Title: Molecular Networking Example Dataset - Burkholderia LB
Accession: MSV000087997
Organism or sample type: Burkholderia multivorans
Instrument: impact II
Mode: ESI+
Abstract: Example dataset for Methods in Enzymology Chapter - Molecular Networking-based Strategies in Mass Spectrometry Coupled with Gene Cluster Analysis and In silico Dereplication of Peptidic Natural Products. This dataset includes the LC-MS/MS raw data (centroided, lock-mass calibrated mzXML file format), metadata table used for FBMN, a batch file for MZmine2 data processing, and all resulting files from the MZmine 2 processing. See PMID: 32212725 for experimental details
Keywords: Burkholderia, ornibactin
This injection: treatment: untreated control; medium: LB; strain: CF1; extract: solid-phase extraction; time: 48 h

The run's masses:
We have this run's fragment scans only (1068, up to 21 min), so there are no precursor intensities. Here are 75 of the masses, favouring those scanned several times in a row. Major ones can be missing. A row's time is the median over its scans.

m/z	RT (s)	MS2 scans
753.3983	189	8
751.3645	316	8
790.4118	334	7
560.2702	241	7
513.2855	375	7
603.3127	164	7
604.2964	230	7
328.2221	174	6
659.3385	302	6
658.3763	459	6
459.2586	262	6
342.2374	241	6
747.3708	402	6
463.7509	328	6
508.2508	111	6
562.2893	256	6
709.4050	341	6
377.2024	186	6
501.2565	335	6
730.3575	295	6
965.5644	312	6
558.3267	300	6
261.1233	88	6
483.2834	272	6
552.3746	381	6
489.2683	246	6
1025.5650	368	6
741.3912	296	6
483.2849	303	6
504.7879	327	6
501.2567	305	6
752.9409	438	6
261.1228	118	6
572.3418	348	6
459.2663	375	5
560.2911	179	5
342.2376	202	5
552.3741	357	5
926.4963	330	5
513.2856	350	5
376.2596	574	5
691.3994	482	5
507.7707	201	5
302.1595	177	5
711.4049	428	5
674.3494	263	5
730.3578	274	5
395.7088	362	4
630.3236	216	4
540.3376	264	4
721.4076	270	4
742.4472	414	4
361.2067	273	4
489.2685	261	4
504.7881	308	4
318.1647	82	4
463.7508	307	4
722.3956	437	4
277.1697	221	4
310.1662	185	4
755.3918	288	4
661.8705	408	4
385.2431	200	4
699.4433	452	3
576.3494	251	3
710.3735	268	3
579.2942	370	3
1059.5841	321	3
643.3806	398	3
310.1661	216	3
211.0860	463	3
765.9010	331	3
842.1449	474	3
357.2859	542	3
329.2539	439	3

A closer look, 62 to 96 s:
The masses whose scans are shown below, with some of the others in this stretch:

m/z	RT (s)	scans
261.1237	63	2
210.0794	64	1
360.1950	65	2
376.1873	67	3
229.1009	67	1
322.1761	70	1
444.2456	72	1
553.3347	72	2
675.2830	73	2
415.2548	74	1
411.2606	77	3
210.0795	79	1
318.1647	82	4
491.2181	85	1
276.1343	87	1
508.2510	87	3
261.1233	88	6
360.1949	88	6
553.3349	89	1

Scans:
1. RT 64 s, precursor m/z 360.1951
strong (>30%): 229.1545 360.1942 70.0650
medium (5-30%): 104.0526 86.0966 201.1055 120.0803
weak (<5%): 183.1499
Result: Ion C16H30N3O4S+, likely [M+H]+ of C16H29N3O4S; structure open.
Peak assignments: 360.1942 C16H30N3O4S+ (precursor) | 229.1545 C11H21N2O3+ | 201.1055 C9H17N2OS+ | 120.0803 C8H10N+ | 104.0526 C4H10NS+ | 86.0966 C5H12N+ | 70.0650 C4H8N+
Chance of each structure for C16H29N3O4S [M+H]+: Met-Pro-Leu, CSCCC(N)C(=O)N1CCCC1C(=O)NC(CC(C)C)C(=O)O (0.20) | Met-Pro-Ile, CCC(C)C(NC(=O)C1CCCN1C(=O)C(N)CCSC)C(=O)O (0.17) | not listed (0.63)

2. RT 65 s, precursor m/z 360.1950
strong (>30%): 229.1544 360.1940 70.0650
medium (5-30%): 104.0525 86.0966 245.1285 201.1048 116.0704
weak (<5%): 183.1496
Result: Ion C16H30N3O4S+, likely [M+H]+ of C16H29N3O4S; structure open.
Peak assignments: 360.1940 C16H30N3O4S+ (precursor) | 245.1285 C14H17N2O2+ | 229.1544 C11H21N2O3+ | 201.1048 C9H17N2OS+ | 116.0704 C5H10NO2+ | 104.0525 C4H10NS+ | 86.0966 C5H12N+ | 70.0650 C4H8N+
Chance of each structure for C16H29N3O4S [M+H]+: Met-Pro-Leu, CSCCC(N)C(=O)N1CCCC1C(=O)NC(CC(C)C)C(=O)O (0.20) | Met-Pro-Ile, CCC(C)C(NC(=O)C1CCCN1C(=O)C(N)CCSC)C(=O)O (0.17) | not listed (0.63)

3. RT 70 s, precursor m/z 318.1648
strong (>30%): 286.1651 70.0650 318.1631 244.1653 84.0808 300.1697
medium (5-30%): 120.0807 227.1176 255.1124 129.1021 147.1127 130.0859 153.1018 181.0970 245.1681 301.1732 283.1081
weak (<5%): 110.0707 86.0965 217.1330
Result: Tentative composition C13H24N3O6+. The call may need more than this one scan.
Peak assignments: 318.1631 C13H24N3O6+ (precursor) | 244.1653 C11H22N3O3+ | 181.0970 C9H13N2O2+ | 153.1018 C8H13N2O+ | 147.1127 C6H15N2O2+ | 130.0859 C6H12NO2+ | 129.1021 C6H13N2O+ | 120.0807 C8H10N+ | 110.0707 C5H8N3+ | 86.0965 C5H12N+ | 84.0808 C5H10N+ | 70.0650 C4H8N+
Chance of each structure for C13H23N3O6 [M+H]+: Leu-Asp-Ala, CC(C)CC(N)C(=O)NC(CC(=O)O)C(=O)NC(C)C(=O)O (0.11) | Ile-Asp-Ala, CCC(C)C(N)C(=O)NC(CC(=O)O)C(=O)NC(C)C(=O)O (0.06) | not listed (0.83)

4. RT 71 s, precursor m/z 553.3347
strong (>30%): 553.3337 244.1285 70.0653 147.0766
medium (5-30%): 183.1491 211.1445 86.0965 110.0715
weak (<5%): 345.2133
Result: Tentatively CC(C)CC(N)C(=O)N1CCCC1C(=O)NC(C(=O)N1CCCC1C(=O)NC(CCC(N)=O)C(=O)O)C(C)C or a related isomer (C26H44N6O7, [M+H]+).
Peak assignments: 553.3337 C26H45N6O7+ (precursor) | 345.2133 C15H29N4O5+ | 244.1285 C10H18N3O4+ | 211.1445 C11H19N2O2+ | 147.0766 C5H11N2O3+ | 110.0715 C5H8N3+ | 86.0965 C5H12N+ | 70.0653 C4H8N+

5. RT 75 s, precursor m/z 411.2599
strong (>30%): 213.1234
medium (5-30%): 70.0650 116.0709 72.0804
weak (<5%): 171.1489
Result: Likely CC(C)C(N)C(=O)NC(C(=O)N1CCCC1C(=O)N1CCCC1C(=O)O)C(C)C or a close isomer (C20H34N4O5, [M+H]+). Likely class: Polypeptides.
Peak assignments: 213.1234 C10H17N2O3+ | 171.1489 C9H19N2O+ | 116.0709 C5H10NO2+ | 72.0804 C4H10N+ | 70.0650 C4H8N+

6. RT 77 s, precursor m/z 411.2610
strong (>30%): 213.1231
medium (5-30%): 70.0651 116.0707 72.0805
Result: Likely CC(C)C(N)C(=O)NC(C(=O)N1CCCC1C(=O)N1CCCC1C(=O)O)C(C)C or a close isomer (C20H34N4O5, [M+H]+). Likely class: Polypeptides.
Peak assignments: 213.1231 C10H17N2O3+ | 116.0707 C5H10NO2+ | 72.0805 C4H10N+ | 70.0651 C4H8N+

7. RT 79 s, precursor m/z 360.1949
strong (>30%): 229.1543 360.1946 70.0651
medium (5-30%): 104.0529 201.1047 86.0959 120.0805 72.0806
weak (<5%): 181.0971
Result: Ion C16H30N3O4S+, likely [M+H]+ of C16H29N3O4S; structure open.
Peak assignments: 360.1946 C16H30N3O4S+ (precursor) | 229.1543 C11H21N2O3+ | 201.1047 C9H17N2OS+ | 120.0805 C8H10N+ | 104.0529 C4H10NS+ | 86.0959 C5H12N+ | 72.0806 C4H10N+ | 70.0651 C4H8N+
Chance of each structure for C16H29N3O4S [M+H]+: Met-Pro-Leu, CSCCC(N)C(=O)N1CCCC1C(=O)NC(CC(C)C)C(=O)O (0.20) | Met-Pro-Ile, CCC(C)C(NC(=O)C1CCCN1C(=O)C(N)CCSC)C(=O)O (0.17) | not listed (0.63)

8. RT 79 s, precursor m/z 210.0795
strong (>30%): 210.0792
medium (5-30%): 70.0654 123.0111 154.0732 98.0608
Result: [M+H]+ of C7H15NO4S, probably 3[N-Morpholino]propane sulfonic acid, O=S(=O)(O)CCCN1CCOCC1.
Peak assignments: 210.0792 C7H16NO4S+ (precursor) | 123.0111 C3H7O3S+ | 70.0654 C4H8N+
Chance of each structure for C7H15NO4S [M+H]+: 3[N-Morpholino]propane sulfonic acid, O=S(=O)(O)CCCN1CCOCC1 (0.77) | not listed (0.23)

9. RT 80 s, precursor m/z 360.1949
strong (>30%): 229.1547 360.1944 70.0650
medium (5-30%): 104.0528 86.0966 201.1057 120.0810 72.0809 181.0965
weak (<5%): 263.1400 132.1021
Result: Ion C16H30N3O4S+, likely [M+H]+ of C16H29N3O4S; structure open.
Peak assignments: 360.1944 C16H30N3O4S+ (precursor) | 229.1547 C11H21N2O3+ | 201.1057 C9H17N2OS+ | 181.0965 C9H13N2O2+ | 120.0810 C8H10N+ | 104.0528 C4H10NS+ | 86.0966 C5H12N+ | 72.0809 C4H10N+ | 70.0650 C4H8N+
Chance of each structure for C16H29N3O4S [M+H]+: Met-Pro-Leu, CSCCC(N)C(=O)N1CCCC1C(=O)NC(CC(C)C)C(=O)O (0.20) | Met-Pro-Ile, CCC(C)C(NC(=O)C1CCCN1C(=O)C(N)CCSC)C(=O)O (0.17) | not listed (0.63)

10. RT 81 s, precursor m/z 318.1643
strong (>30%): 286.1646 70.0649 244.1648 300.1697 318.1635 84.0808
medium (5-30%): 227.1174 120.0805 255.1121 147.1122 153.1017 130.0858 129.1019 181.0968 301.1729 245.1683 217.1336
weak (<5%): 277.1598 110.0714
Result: Tentative composition C13H24N3O6+. The call may need more than this one scan.
Peak assignments: 318.1635 C13H24N3O6+ (precursor) | 244.1648 C11H22N3O3+ | 181.0968 C9H13N2O2+ | 153.1017 C8H13N2O+ | 147.1122 C6H15N2O2+ | 130.0858 C6H12NO2+ | 129.1019 C6H13N2O+ | 120.0805 C8H10N+ | 84.0808 C5H10N+ | 70.0649 C4H8N+
Chance of each structure for C13H23N3O6 [M+H]+: Leu-Asp-Ala, CC(C)CC(N)C(=O)NC(CC(=O)O)C(=O)NC(C)C(=O)O (0.09) | Ile-Asp-Ala, CCC(C)C(N)C(=O)NC(CC(=O)O)C(=O)NC(C)C(=O)O (0.05) | not listed (0.86)

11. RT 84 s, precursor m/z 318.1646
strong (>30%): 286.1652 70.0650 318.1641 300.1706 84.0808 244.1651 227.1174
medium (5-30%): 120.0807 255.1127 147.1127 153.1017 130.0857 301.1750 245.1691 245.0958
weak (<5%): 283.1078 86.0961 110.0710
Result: Tentative composition C13H24N3O6+. The call may need more than this one scan.
Peak assignments: 318.1641 C13H24N3O6+ (precursor) | 244.1651 C11H22N3O3+ | 153.1017 C8H13N2O+ | 147.1127 C6H15N2O2+ | 130.0857 C6H12NO2+ | 120.0807 C8H10N+ | 84.0808 C5H10N+ | 70.0650 C4H8N+
Chance of each structure for C13H23N3O6 [M+H]+: Leu-Asp-Ala, CC(C)CC(N)C(=O)NC(CC(=O)O)C(=O)NC(C)C(=O)O (0.11) | Ile-Asp-Ala, CCC(C)C(N)C(=O)NC(CC(=O)O)C(=O)NC(C)C(=O)O (0.06) | not listed (0.83)

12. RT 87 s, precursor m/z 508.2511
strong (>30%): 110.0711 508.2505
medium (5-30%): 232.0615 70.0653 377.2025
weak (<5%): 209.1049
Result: Ion C22H34N7O7+, likely [M+H]+ of C22H33N7O7; structure open. This scan alone may not settle the call.
Peak assignments: 508.2505 C22H34N7O7+ (precursor) | 377.2025 C15H29N4O7+ | 110.0711 C5H8N3+ | 70.0653 C4H8N+
Chance of each structure for C22H33N7O7 [M+H]+: CCC(C)C(NC(=O)CNC(=O)C1CCC(=O)N1)C(=O)NC(Cc1cnc[nH]1)C(=O)NC(C)C(=O)O (in silico) (0.17) | not listed (0.83)

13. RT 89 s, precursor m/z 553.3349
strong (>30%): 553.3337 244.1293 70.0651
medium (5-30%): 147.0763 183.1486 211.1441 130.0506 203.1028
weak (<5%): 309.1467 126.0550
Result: Tentatively CC(C)CC(N)C(=O)N1CCCC1C(=O)NC(C(=O)N1CCCC1C(=O)NC(CCC(N)=O)C(=O)O)C(C)C or a related isomer (C26H44N6O7, [M+H]+).
Peak assignments: 553.3337 C26H45N6O7+ (precursor) | 244.1293 C10H18N3O4+ | 211.1441 C11H19N2O2+ | 147.0763 C5H11N2O3+ | 126.0550 C6H8NO2+ | 70.0651 C4H8N+

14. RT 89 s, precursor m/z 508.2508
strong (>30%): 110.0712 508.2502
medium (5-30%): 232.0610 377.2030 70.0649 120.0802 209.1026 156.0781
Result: Ion C22H34N7O7+, likely [M+H]+ of C22H33N7O7; structure open. This scan alone may not settle the call.
Peak assignments: 508.2502 C22H34N7O7+ (precursor) | 377.2030 C15H29N4O7+ | 209.1026 C9H13N4O2+ | 120.0802 C8H10N+ | 110.0712 C5H8N3+ | 70.0649 C4H8N+
Chance of each structure for C22H33N7O7 [M+H]+: CCC(C)C(NC(=O)CNC(=O)C1CCC(=O)N1)C(=O)NC(Cc1cnc[nH]1)C(=O)NC(C)C(=O)O (in silico) (0.17) | not listed (0.83)

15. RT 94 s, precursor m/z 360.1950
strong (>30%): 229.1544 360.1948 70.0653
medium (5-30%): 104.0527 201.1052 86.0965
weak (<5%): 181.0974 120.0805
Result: Ion C16H30N3O4S+, likely [M+H]+ of C16H29N3O4S; structure open. Likely class: Carboxylic acids and derivatives.
Peak assignments: 360.1948 C16H30N3O4S+ (precursor) | 229.1544 C11H21N2O3+ | 201.1052 C9H17N2OS+ | 181.0974 C9H13N2O2+ | 120.0805 C8H10N+ | 104.0527 C4H10NS+ | 86.0965 C5H12N+ | 70.0653 C4H8N+
Chance of each structure for C16H29N3O4S [M+H]+: Met-Pro-Leu, CSCCC(N)C(=O)N1CCCC1C(=O)NC(CC(C)C)C(=O)O (0.20) | Met-Pro-Ile, CCC(C)C(NC(=O)C1CCCN1C(=O)C(N)CCSC)C(=O)O (0.17) | not listed (0.63)

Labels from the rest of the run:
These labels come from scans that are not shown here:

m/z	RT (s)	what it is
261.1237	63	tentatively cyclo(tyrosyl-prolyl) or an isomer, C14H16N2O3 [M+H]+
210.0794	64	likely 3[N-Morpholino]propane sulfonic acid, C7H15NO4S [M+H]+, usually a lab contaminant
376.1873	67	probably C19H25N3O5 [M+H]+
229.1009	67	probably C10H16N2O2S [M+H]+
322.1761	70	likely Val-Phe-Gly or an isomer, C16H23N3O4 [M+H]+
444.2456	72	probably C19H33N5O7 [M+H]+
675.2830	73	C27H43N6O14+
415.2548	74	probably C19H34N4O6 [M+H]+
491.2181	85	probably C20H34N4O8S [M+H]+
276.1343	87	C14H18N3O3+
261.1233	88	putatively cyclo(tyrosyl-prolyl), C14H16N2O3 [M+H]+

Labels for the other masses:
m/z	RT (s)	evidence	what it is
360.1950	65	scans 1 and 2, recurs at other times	probably C16H29N3O4S [M+H]+ (perhaps background, or a peak's tail)
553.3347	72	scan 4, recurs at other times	tentatively CC(C)CC(N)C(=O)N1CCCC1C(=O)NC(C(=O)N1CCCC1C(=O)NC(CCC(N)=O)C(=O)O)C(C)C or an isomer, C26H44N6O7 [M+H]+ (perhaps background, or a peak's tail)
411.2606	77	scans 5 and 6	likely CC(C)C(N)C(=O)NC(C(=O)N1CCCC1C(=O)N1CCCC1C(=O)O)C(C)C or an isomer, C20H34N4O5 [M+H]+
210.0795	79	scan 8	likely 3[N-Morpholino]propane sulfonic acid, C7H15NO4S [M+H]+, usually a lab contaminant
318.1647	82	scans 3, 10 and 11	tentatively C13H24N3O6+
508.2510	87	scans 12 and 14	probably C22H33N7O7 [M+H]+
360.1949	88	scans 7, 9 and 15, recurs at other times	probably C16H29N3O4S [M+H]+ (perhaps background, or a peak's tail)
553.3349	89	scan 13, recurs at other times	tentatively CC(C)CC(N)C(=O)N1CCCC1C(=O)NC(C(=O)N1CCCC1C(=O)NC(CCC(N)=O)C(=O)O)C(C)C or an isomer, C26H44N6O7 [M+H]+ (perhaps background, or a peak's tail)